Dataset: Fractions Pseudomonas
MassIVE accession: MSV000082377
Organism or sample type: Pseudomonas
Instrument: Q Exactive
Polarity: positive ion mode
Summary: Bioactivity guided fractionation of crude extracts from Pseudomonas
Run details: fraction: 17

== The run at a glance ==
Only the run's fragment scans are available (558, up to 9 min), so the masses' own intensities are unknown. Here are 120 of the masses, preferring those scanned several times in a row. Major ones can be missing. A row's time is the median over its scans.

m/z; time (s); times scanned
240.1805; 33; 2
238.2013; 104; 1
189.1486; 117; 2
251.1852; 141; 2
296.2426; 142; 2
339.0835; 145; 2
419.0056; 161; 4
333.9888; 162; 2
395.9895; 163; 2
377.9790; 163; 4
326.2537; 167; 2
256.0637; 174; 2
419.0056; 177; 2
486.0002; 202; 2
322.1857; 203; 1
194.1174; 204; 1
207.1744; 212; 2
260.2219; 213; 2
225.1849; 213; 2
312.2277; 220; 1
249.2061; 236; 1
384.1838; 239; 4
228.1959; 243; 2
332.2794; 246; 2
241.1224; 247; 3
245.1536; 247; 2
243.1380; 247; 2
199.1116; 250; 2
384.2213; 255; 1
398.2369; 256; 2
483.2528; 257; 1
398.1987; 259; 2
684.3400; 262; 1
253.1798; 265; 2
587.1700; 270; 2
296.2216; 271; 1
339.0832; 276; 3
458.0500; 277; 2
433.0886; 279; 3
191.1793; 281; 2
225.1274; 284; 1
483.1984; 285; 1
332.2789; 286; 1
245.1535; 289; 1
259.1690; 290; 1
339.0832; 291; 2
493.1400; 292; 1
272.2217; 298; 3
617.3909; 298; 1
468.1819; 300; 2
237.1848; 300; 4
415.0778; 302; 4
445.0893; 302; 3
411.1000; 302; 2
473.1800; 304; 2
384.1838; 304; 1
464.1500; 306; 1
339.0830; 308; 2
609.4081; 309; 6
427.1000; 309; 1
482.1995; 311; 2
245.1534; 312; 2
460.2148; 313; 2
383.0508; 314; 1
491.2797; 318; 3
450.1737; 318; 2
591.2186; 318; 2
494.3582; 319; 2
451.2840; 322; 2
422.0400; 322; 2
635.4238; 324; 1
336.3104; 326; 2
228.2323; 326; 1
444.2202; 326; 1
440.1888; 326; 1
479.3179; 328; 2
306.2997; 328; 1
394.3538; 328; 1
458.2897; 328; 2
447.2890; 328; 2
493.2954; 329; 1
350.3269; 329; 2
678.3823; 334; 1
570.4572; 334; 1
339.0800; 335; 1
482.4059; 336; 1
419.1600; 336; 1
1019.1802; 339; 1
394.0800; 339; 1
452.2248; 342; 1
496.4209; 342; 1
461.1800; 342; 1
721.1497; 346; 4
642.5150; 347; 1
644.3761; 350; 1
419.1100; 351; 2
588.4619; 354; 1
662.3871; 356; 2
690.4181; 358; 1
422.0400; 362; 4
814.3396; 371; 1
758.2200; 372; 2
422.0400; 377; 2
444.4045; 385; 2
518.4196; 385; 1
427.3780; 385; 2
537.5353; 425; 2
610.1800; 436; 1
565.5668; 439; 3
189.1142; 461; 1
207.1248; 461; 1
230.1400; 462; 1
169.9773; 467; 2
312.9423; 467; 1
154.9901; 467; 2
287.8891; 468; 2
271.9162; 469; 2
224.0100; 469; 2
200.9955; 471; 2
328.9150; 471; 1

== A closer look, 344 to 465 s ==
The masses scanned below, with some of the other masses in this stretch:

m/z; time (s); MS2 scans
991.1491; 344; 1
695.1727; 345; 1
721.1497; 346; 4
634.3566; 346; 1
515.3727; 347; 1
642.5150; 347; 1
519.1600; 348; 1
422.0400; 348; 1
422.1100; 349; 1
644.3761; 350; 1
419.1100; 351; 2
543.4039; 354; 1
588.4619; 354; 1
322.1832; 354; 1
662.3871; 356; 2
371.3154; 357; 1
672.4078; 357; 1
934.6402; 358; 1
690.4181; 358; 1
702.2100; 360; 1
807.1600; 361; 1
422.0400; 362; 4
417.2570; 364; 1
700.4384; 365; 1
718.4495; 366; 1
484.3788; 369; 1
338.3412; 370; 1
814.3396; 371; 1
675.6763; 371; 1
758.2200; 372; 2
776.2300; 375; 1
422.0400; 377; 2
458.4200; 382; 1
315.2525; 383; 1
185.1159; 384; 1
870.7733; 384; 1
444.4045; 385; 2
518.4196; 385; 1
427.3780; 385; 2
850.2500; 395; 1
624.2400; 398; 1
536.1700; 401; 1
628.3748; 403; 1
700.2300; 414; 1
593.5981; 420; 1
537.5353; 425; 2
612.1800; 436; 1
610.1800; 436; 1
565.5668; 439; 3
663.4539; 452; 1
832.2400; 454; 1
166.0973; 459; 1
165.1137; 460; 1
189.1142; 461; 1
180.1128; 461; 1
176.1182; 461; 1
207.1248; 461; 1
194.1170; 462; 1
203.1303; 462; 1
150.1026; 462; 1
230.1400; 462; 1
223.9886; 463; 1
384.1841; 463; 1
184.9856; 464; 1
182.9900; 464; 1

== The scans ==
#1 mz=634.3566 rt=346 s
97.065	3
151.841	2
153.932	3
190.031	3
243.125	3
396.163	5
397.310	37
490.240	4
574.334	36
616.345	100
Precursor loses H2O to 616.345, C2H4O2 to 574.334. No formula scored well. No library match.

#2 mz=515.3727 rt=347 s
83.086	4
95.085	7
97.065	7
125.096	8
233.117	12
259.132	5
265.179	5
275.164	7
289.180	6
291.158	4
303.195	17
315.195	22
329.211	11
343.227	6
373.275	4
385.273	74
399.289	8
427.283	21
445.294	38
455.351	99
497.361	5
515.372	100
Ion formula C32H51O5+; adduct and structure open. (p = 0.96).
Annotated peaks:
  m/z 515.372 C32H51O5+ (precursor)
  m/z 497.361 C32H49O4+
  m/z 455.351 C30H47O3+
  m/z 445.294 C27H41O5+
  m/z 427.283 C27H39O4+
  m/z 399.289 C26H39O3+
  m/z 385.273 C25H37O3+
  m/z 373.275 C24H37O3+
  m/z 343.227 C22H31O3+
  m/z 329.211 C21H29O3+
  m/z 315.195 C20H27O3+
  m/z 303.195 C19H27O3+
  m/z 291.158 C17H23O4+
  m/z 289.180 C18H25O3+
  m/z 275.164 C17H23O3+
  m/z 265.179 C16H25O3+
  m/z 259.132 C16H19O3+
  m/z 233.117 C14H17O3+
  m/z 125.096 C8H13O+
  m/z 97.065 C6H9O+
  m/z 95.085 C7H11+
  m/z 83.086 C6H11+

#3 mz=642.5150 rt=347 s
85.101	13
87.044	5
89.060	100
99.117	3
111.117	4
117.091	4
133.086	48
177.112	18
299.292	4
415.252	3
Tentatively CCCCCCCCCCCCCCCOCCOCCOCCOCCOCCOCCOCCOCCOCCO or a related isomer (C33H68O10, [M+NH4]+). (p = 0.50). Class: Organooxygen compounds.
Annotated peaks:
  m/z 177.112 C8H17O4+
  m/z 133.086 C6H13O3+
  m/z 117.091 C6H13O2+
  m/z 111.117 C8H15+
  m/z 89.060 C4H9O2+
  m/z 87.044 C4H7O2+
  m/z 85.101 C6H13+

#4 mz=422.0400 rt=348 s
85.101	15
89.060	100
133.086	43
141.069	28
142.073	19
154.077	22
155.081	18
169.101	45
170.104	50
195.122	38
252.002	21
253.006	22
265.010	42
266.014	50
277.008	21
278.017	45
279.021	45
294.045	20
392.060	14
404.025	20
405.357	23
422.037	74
Fragments with one fitting formula: 169.101 C13H13+, 141.069 C11H9+, 133.086 C6H13O3+, 89.060 C4H9O2+, 85.101 C6H13+. No formula scored well. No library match.

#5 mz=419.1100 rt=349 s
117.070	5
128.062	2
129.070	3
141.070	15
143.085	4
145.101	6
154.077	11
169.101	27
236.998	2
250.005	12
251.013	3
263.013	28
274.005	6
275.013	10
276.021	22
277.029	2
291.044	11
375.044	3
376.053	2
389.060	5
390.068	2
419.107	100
Fragments with one fitting formula: 169.101 C13H13+, 145.101 C11H13+, 143.085 C11H11+, 141.070 C11H9+, 129.070 C10H9+, 117.070 C9H9+. Formula candidates: C19H19N2O9+, score 0.11. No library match.

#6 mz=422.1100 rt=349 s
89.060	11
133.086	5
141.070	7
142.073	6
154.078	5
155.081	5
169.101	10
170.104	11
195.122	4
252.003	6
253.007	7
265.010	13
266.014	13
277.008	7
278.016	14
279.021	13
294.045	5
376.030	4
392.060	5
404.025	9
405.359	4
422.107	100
Fragments with one fitting formula: 169.101 C13H13+, 141.070 C11H9+, 89.060 C4H9O2+. No formula scored well. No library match.

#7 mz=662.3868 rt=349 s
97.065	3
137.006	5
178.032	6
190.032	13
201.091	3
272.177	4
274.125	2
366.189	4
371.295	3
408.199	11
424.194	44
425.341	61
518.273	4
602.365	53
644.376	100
Best ion formula, uncertain: C40H56NO5S+. (p = 0.75).
Annotated peaks:
  m/z 644.376 C40H54NO4S+
  m/z 602.365 C38H52NO3S+
  m/z 518.273 C32H40NO3S+
  m/z 425.341 C29H45O2+
  m/z 424.194 C25H30NO3S+
  m/z 408.199 C25H30NO2S+
  m/z 366.189 C23H28NOS+
  m/z 190.032 C10H8NOS+
  m/z 178.032 C9H8NOS+
  m/z 137.006 C7H5OS+

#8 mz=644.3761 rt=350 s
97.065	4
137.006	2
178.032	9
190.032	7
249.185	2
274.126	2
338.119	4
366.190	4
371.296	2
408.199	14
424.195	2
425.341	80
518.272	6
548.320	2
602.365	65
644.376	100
Best ion formula, uncertain: C40H54NO4S+. This ion alone may not settle the call. (p = 0.73).
Annotated peaks:
  m/z 644.376 C40H54NO4S+ (precursor)
  m/z 602.365 C38H52NO3S+
  m/z 518.272 C32H40NO3S+
  m/z 425.341 C29H45O2+
  m/z 408.199 C25H30NO2S+
  m/z 366.190 C23H28NOS+
  m/z 190.032 C10H8NOS+
  m/z 178.032 C9H8NOS+
  m/z 97.065 C6H9O+

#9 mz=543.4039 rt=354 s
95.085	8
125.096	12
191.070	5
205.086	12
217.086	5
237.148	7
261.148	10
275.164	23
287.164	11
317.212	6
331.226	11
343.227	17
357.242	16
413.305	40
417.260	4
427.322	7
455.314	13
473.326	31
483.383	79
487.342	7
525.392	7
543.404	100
Ion formula C34H55O5+; adduct and structure open. (p = 0.97).
Annotated peaks:
  m/z 543.404 C34H55O5+ (precursor)
  m/z 525.392 C34H53O4+
  m/z 487.342 C30H47O5+
  m/z 483.383 C32H51O3+
  m/z 473.326 C29H45O5+
  m/z 455.314 C29H43O4+
  m/z 427.322 C28H43O3+
  m/z 413.305 C27H41O3+
  m/z 357.242 C23H33O3+
  m/z 343.227 C22H31O3+
  m/z 331.226 C21H31O3+
  m/z 317.212 C20H29O3+
  m/z 287.164 C18H23O3+
  m/z 275.164 C17H23O3+
  m/z 261.148 C16H21O3+
  m/z 237.148 C14H21O3+
  m/z 217.086 C13H13O3+
  m/z 205.086 C12H13O3+
  m/z 191.070 C11H11O3+
  m/z 125.096 C8H13O+
  m/z 95.085 C7H11+

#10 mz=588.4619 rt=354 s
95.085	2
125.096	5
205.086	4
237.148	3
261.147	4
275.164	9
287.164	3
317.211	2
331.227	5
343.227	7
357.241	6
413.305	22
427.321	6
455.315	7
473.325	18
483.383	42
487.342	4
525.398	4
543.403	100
Best ion formula, uncertain: C36H62NO5+. (p = 0.81).
Annotated peaks:
  m/z 543.403 C34H55O5+
  m/z 483.383 C32H51O3+
  m/z 473.325 C29H45O5+
  m/z 427.321 C28H43O3+
  m/z 413.305 C27H41O3+
  m/z 357.241 C23H33O3+
  m/z 343.227 C22H31O3+
  m/z 331.227 C21H31O3+
  m/z 275.164 C17H23O3+
  m/z 125.096 C8H13O+

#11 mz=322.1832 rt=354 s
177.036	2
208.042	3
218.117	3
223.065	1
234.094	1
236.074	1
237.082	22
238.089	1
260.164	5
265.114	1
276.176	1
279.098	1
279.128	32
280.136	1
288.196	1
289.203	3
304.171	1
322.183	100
Best ion formula, uncertain: C18H28NO2S+. (p = 0.53).
Annotated peaks:
  m/z 322.183 C18H28NO2S+ (precursor)
  m/z 279.128 C15H21NO2S+•
  m/z 260.164 C16H22NO2+
  m/z 238.089 C12H16NO2S+
  m/z 237.082 C12H15NO2S+•
  m/z 218.117 C13H16NO2+
  m/z 208.042 C10H10NO2S+
  m/z 177.036 C10H9OS+

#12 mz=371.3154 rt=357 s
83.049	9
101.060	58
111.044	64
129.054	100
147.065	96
Tentative: Di(2-ethylhexyl) adipate (C22H42O4, [M+H]+), CCCCC(CC)COC(=O)CCCCC(=O)OCC(CC)CCCC, or a close isomer.
Annotated peaks:
  m/z 147.065 C6H11O4+
  m/z 129.054 C6H9O3+
  m/z 111.044 C6H7O2+
  m/z 101.060 C5H9O2+
  m/z 83.049 C5H7O+

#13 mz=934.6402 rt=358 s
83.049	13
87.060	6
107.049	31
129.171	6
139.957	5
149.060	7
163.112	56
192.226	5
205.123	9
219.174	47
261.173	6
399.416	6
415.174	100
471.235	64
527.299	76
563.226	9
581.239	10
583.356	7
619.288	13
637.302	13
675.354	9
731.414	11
[M+NH4]+ of C56H84O10; best candidate, uncertain: CC(C)(C)c1cc(CCC(=O)OCC(CO)(COC(=O)CCc2cc(C(C)(C)C)c(O)c(C(C)(C)C)c2)COC(=O)CCc2cc(C(C)(C)C)c(O)c(C(C)(C)C)c2)cc(C(C)(C)C)c1O. (p = 0.62).
Possible structures for C56H84O10 [M+NH4]+ (probability):
  CC(C)(C)c1cc(CCC(=O)OCC(CO)(COC(=O)CCc2cc(C(C)(C)C)c(O)c(C(C)(C)C)c2)COC(=O)CCc2cc(C(C)(C)C)c(O)c(C(C)(C)C)c2)cc(C(C)(C)C)c1O 0.62
  other 0.38
Annotated peaks:
  m/z 637.302 C36H45O10+
  m/z 581.239 C32H37O10+
  m/z 527.299 C31H43O7+
  m/z 471.235 C27H35O7+
  m/z 415.174 C23H27O7+
  m/z 219.174 C15H23O+
  m/z 205.123 C13H17O2+
  m/z 163.112 C11H15O+
  m/z 149.060 C9H9O2+
  m/z 107.049 C7H7O+
  m/z 83.049 C5H7O+

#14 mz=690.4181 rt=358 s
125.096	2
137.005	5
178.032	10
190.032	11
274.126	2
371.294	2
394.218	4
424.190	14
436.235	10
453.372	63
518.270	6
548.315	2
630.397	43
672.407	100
Precursor loses H2O to 672.407, C2H4O2 to 630.397. No formula scored well. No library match.

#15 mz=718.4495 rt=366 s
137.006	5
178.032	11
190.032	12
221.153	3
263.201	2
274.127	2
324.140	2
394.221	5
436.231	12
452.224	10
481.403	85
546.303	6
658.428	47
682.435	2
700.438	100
Precursor loses H2O to 700.438, C2H4O2 to 658.428. Formula candidates: C38H65NNaO10+, score 0.66. If right, neutral C38H65NO10, [M+Na]+. Assuming C38H65NNaO10+: fragments: 700.438 C38H63NNaO9+, 546.303 C28H45NNaO8+, 452.224 C21H35NNaO8+, 190.032 C4H9NNaO6+, 178.032 C3H9NNaO6+. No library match.

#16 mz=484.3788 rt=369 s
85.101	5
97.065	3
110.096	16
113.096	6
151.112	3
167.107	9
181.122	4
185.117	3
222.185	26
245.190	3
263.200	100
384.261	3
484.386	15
Best ion formula, uncertain: C31H50NO3+. (p = 0.64).
Annotated peaks:
  m/z 263.200 C17H27O2+
  m/z 222.185 C14H24NO+
  m/z 167.107 C10H15O2+
  m/z 113.096 C7H13O+
  m/z 110.096 C7H12N+
  m/z 85.101 C6H13+

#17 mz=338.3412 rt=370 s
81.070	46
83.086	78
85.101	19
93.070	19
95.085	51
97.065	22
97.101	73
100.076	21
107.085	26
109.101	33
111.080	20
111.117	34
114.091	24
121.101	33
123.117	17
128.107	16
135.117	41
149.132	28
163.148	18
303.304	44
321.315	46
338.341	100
Ion formula C22H44NO+; adduct and structure open. May be an in-source fragment. (p = 1.00).
Annotated peaks:
  m/z 338.341 C22H44NO+ (precursor)
  m/z 321.315 C22H41O+
  m/z 303.304 C22H39+
  m/z 163.148 C12H19+
  m/z 149.132 C11H17+
  m/z 135.117 C10H15+
  m/z 128.107 C7H14NO+
  m/z 123.117 C9H15+
  m/z 121.101 C9H13+
  m/z 114.091 C6H12NO+
  m/z 111.117 C8H15+
  m/z 111.080 C7H11O+
  m/z 109.101 C8H13+
  m/z 107.085 C8H11+
  m/z 100.076 C5H10NO+
  m/z 97.101 C7H13+
  m/z 97.065 C6H9O+
  m/z 95.085 C7H11+
  m/z 93.070 C7H9+
  m/z 85.101 C6H13+
  m/z 83.086 C6H11+
  m/z 81.070 C6H9+

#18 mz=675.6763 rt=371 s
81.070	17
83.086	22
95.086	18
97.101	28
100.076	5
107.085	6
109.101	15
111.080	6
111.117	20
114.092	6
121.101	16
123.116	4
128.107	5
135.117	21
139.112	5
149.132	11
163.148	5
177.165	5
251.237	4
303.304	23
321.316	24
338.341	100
Ion formula C44H87N2O2+; adduct and structure open. (p = 0.99).
Annotated peaks:
  m/z 338.341 C22H44NO+
  m/z 321.316 C22H41O+
  m/z 303.304 C22H39+
  m/z 251.237 C17H31O+
  m/z 163.148 C12H19+
  m/z 149.132 C11H17+
  m/z 139.112 C9H15O+
  m/z 135.117 C10H15+
  m/z 128.107 C7H14NO+
  m/z 123.116 C9H15+
  m/z 121.101 C9H13+
  m/z 114.092 C6H12NO+
  m/z 111.117 C8H15+
  m/z 111.080 C7H11O+
  m/z 109.101 C8H13+
  m/z 107.085 C8H11+
  m/z 100.076 C5H10NO+
  m/z 97.101 C7H13+
  m/z 95.086 C7H11+
  m/z 83.086 C6H11+
  m/z 81.070 C6H9+

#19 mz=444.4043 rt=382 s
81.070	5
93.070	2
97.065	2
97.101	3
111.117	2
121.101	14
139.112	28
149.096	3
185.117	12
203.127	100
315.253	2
Ion formula C26H54NO4+; adduct and structure open. (p = 1.00).
Annotated peaks:
  m/z 203.127 C10H19O4+
  m/z 185.117 C10H17O3+
  m/z 139.112 C9H15O+
  m/z 121.101 C9H13+
  m/z 81.070 C6H9+

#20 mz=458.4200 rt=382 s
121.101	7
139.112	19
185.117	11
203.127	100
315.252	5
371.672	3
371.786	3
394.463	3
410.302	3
Best ion formula, uncertain: C27H56NO4+. (p = 0.81).
Annotated peaks:
  m/z 315.252 C18H35O4+
  m/z 203.127 C10H19O4+
  m/z 185.117 C10H17O3+
  m/z 139.112 C9H15O+
  m/z 121.101 C9H13+

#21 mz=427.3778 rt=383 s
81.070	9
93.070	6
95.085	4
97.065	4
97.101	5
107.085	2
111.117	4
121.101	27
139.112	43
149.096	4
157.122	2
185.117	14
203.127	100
Likely formula C26H50O4 ([M+H]+, ion C26H51O4+). (p = 0.99).
Possible structures for C26H50O4 [M+H]+ (probability):
  bis (2ethylhexyl) sebacate, CCCCC(CC)COC(=O)CCCCCCCCC(=O)OCC(CC)CCCC 0.23
  Dioctyl sebacate, CCCCCCCCOC(=O)CCCCCCCCC(=O)OCCCCCCCC 0.09
  10-O-(2-ethylhexyl) 1-O-octyl decanedioate, CCCCCCCCOC(=O)CCCCCCCCC(=O)OCC(CC)CCCC 0.05
  bis(6-methylheptyl) decanedioate, CC(C)CCCCCOC(=O)CCCCCCCCC(=O)OCCCCCC(C)C 0.04
  other 0.59
Annotated peaks:
  m/z 203.127 C10H19O4+
  m/z 185.117 C10H17O3+
  m/z 149.096 C10H13O+
  m/z 139.112 C9H15O+
  m/z 121.101 C9H13+
  m/z 111.117 C8H15+
  m/z 97.101 C7H13+
  m/z 97.065 C6H9O+
  m/z 93.070 C7H9+
  m/z 81.070 C6H9+

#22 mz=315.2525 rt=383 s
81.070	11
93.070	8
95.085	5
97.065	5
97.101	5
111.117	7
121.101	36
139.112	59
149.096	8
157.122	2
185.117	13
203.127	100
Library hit: Dibutyl sebacate; C18H34O4; [M+H]+; CCCCOC(=O)CCCCCCCCC(=O)OCCCC.
Annotated peaks:
  m/z 203.127 C10H19O4+
  m/z 185.117 C10H17O3+
  m/z 157.122 C9H17O2+
  m/z 149.096 C10H13O+
  m/z 139.112 C9H15O+
  m/z 121.101 C9H13+
  m/z 111.117 C8H15+
  m/z 97.101 C7H13+
  m/z 97.065 C6H9O+
  m/z 95.085 C7H11+
  m/z 93.070 C7H9+
  m/z 81.070 C6H9+

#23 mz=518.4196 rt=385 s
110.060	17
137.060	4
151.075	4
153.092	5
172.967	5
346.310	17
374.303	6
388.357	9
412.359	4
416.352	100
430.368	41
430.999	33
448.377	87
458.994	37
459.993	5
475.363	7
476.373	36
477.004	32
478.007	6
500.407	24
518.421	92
Best ion formula, uncertain: C32H56NO4+. (p = 0.87).
Annotated peaks:
  m/z 518.421 C32H56NO4+ (precursor)
  m/z 500.407 C32H54NO3+
  m/z 476.373 C29H50NO4+
  m/z 448.377 C28H50NO3+
  m/z 430.368 C28H48NO2+
  m/z 416.352 C27H46NO2+
  m/z 388.357 C26H46NO+
  m/z 346.310 C23H40NO+
  m/z 153.092 C9H13O2+
  m/z 151.075 C9H11O2+
  m/z 137.060 C8H9O2+
  m/z 110.060 C6H8NO+

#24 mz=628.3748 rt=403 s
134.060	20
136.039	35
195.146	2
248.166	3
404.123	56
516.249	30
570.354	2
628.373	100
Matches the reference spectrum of Bemotrizinol. Formula C38H49N3O5, ion [M+H]+, structure CCCCC(CC)COc1ccc(-c2nc(-c3ccc(OC)cc3)nc(-c3ccc(OCC(CC)CCCC)cc3O)n2)c(O)c1.
Annotated peaks:
  m/z 628.373 C38H50N3O5+ (precursor)
  m/z 516.249 C30H34N3O5+
  m/z 404.123 C22H18N3O5+
  m/z 248.166 C15H22NO2+
  m/z 136.039 C7H6NO2+
  m/z 134.060 C8H8NO+

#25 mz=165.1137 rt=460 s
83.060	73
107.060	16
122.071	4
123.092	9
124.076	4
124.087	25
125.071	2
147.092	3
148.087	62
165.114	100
Ion formula C8H13N4+; adduct and structure open. (p = 1.00).
Annotated peaks:
  m/z 165.114 C8H13N4+ (precursor)
  m/z 148.087 C8H10N3+
  m/z 124.087 C6H10N3+
  m/z 123.092 C7H11N2+
  m/z 122.071 C6H8N3+
  m/z 107.060 C6H7N2+
  m/z 83.060 C4H7N2+

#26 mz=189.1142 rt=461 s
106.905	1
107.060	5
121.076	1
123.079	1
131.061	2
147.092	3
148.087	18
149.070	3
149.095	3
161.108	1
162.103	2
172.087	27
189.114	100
Ion formula C10H13N4+; adduct and structure open. May be an in-source fragment. (p = 1.00).
Annotated peaks:
  m/z 189.114 C10H13N4+ (precursor)
  m/z 172.087 C10H10N3+
  m/z 162.103 C9H12N3+
  m/z 149.095 C8H11N3+•
  m/z 148.087 C8H10N3+
  m/z 147.092 C9H11N2+
  m/z 131.061 C8H7N2+
  m/z 107.060 C6H7N2+

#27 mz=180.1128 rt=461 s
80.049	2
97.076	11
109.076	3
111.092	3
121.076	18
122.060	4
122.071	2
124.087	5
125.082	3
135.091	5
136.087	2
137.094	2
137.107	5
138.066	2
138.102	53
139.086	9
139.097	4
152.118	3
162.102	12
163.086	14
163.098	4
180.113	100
Likely formula C9H13N3O ([M+H]+, ion C9H14N3O+). (p = 0.81).
Annotated peaks:
  m/z 180.113 C9H14N3O+ (precursor)
  m/z 163.086 C9H11N2O+
  m/z 162.102 C9H12N3+
  m/z 152.118 C8H14N3+
  m/z 139.086 C7H11N2O+
  m/z 138.102 C7H12N3+
  m/z 137.107 C8H13N2+
  m/z 136.087 C7H10N3+
  m/z 135.091 C8H11N2+
  m/z 124.087 C6H10N3+
  m/z 122.071 C6H8N3+
  m/z 122.060 C7H8NO+
  m/z 121.076 C7H9N2+
  m/z 111.092 C6H11N2+
  m/z 109.076 C6H9N2+
  m/z 97.076 C5H9N2+
  m/z 80.049 C5H6N+

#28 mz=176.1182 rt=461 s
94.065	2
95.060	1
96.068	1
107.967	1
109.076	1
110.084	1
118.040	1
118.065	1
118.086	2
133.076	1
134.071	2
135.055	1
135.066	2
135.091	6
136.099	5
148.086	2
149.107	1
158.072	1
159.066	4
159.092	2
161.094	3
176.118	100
Ion formula C10H14N3+; adduct and structure open. (p = 0.95).
Annotated peaks:
  m/z 176.118 C10H14N3+ (precursor)
  m/z 161.094 C9H11N3+•
  m/z 159.092 C10H11N2+
  m/z 149.107 C9H13N2+
  m/z 148.086 C8H10N3+
  m/z 136.099 C8H12N2+•
  m/z 135.091 C8H11N2+
  m/z 134.071 C7H8N3+
  m/z 133.076 C8H9N2+
  m/z 118.065 C8H8N+
  m/z 118.040 C6H4N3+
  m/z 109.076 C6H9N2+
  m/z 95.060 C5H7N2+
  m/z 94.065 C6H8N+

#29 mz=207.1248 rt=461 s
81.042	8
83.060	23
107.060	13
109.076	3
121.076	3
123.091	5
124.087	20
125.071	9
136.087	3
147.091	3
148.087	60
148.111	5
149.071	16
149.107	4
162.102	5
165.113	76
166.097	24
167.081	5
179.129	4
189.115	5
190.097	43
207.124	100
Ion formula C10H15N4O+; adduct and structure open. (p = 1.00).
Annotated peaks:
  m/z 207.124 C10H15N4O+ (precursor)
  m/z 190.097 C10H12N3O+
  m/z 179.129 C9H15N4+
  m/z 166.097 C8H12N3O+
  m/z 165.113 C8H13N4+
  m/z 162.102 C9H12N3+
  m/z 149.107 C9H13N2+
  m/z 149.071 C8H9N2O+
  m/z 148.087 C8H10N3+
  m/z 136.087 C7H10N3+
  m/z 125.071 C6H9N2O+
  m/z 124.087 C6H10N3+
  m/z 123.091 C7H11N2+
  m/z 121.076 C7H9N2+
  m/z 109.076 C6H9N2+
  m/z 107.060 C6H7N2+
  m/z 83.060 C4H7N2+

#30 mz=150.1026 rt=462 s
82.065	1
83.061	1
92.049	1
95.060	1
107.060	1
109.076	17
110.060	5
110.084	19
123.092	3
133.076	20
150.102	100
Ion formula C8H12N3+; adduct and structure open. (p = 1.00).
Annotated peaks:
  m/z 150.102 C8H12N3+ (precursor)
  m/z 133.076 C8H9N2+
  m/z 123.092 C7H11N2+
  m/z 109.076 C6H9N2+
  m/z 107.060 C6H7N2+
  m/z 92.049 C6H6N+
  m/z 82.065 C5H8N+

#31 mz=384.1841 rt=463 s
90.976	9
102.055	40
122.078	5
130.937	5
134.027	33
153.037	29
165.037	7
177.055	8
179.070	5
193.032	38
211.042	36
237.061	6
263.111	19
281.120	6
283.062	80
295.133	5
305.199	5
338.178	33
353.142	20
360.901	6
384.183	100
Best ion formula, uncertain: C19H30NO5S+. (p = 0.65).
Annotated peaks:
  m/z 384.183 C19H30NO5S+ (precursor)
  m/z 353.142 C18H25O5S+
  m/z 338.178 C18H28NO3S+
  m/z 283.062 C13H15O5S+
  m/z 281.120 C15H21O3S+
  m/z 263.111 C15H19O2S+
  m/z 211.042 C10H11O3S+
  m/z 193.032 C10H9O2S+
  m/z 179.070 C10H11O3+
  m/z 177.055 C10H9O3+
  m/z 165.037 C9H9OS+
  m/z 153.037 C8H9OS+
  m/z 134.027 C4H8NO2S+
  m/z 102.055 C4H8NO2+

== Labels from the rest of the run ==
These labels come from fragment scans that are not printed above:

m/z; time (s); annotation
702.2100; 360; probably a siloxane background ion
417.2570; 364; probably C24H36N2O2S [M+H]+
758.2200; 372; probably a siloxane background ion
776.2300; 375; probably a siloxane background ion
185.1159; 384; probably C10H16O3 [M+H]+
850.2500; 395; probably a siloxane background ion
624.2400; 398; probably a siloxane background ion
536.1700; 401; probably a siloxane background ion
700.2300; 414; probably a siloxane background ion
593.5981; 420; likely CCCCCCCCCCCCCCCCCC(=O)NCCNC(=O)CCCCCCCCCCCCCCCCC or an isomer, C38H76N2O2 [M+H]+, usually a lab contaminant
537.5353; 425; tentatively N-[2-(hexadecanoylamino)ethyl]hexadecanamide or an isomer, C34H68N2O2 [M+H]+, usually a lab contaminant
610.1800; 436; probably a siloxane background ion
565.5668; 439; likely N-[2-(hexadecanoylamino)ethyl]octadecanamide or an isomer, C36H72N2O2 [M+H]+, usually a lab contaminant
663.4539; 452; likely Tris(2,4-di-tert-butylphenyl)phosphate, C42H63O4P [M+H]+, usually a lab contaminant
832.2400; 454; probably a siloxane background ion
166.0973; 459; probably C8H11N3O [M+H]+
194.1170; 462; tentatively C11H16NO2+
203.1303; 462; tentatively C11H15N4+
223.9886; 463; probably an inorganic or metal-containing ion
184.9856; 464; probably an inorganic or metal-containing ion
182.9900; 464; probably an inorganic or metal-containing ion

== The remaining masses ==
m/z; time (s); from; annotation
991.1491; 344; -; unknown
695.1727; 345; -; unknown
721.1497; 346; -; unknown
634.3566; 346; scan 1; unknown
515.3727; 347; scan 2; C32H51O5+
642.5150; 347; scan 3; tentatively CCCCCCCCCCCCCCCOCCOCCOCCOCCOCCOCCOCCOCCOCCO or an isomer, C33H68O10 [M+NH4]+, usually a lab contaminant
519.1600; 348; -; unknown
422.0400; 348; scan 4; unknown
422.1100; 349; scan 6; unknown
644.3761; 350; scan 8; tentatively C40H54NO4S+
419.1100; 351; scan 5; unknown
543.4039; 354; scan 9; C34H55O5+
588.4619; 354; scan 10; tentatively C36H62NO5+
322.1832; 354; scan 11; tentatively C18H28NO2S+
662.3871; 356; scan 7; tentatively C40H56NO5S+
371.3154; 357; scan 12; tentatively Di(2-ethylhexyl) adipate or an isomer, C22H42O4 [M+H]+, usually a lab contaminant
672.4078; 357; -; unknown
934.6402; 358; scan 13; tentatively CC(C)(C)c1cc(CCC(=O)OCC(CO)(COC(=O)CCc2cc(C(C)(C)C)c(O)c(C(C)(C)C)c2)COC(=O)CCc2cc(C(C)(C)C)c(O)c(C(C)(C)C)c2)cc(C(C)(C)C)c1O, C56H84O10 [M+NH4]+, usually a lab contaminant
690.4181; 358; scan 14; unknown
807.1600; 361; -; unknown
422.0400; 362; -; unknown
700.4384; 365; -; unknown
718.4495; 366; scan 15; unknown
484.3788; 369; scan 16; tentatively C31H50NO3+
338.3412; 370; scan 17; C22H44NO+
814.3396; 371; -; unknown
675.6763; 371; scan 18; C44H87N2O2+
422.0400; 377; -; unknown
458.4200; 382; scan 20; tentatively C27H56NO4+
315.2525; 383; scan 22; putatively Dibutyl sebacate, C18H34O4 [M+H]+, usually a lab contaminant
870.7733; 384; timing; probably [2M+NH4]+ of the molecule that gives 427.3780 (C26H50O4)
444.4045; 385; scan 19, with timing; probably [M+NH4]+ of the molecule that gives 427.3780 (C26H50O4)
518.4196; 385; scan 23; tentatively C32H56NO4+
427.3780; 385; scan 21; probably C26H50O4 [M+H]+
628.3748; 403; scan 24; putatively Bemotrizinol, C38H49N3O5 [M+H]+, usually a lab contaminant
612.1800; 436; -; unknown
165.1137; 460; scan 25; C8H13N4+
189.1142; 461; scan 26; C10H13N4+
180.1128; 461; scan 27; probably C9H13N3O [M+H]+
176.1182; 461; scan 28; C10H14N3+
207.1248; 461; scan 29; C10H15N4O+
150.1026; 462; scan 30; C8H12N3+
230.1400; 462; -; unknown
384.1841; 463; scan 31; tentatively C19H30NO5S+

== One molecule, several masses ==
- At 385 s, 3 masses probably come from one molecule, C26H50O4: 427.3780 [M+H]+, 444.4045 [M+NH4]+ and 870.7733 [2M+NH4]+.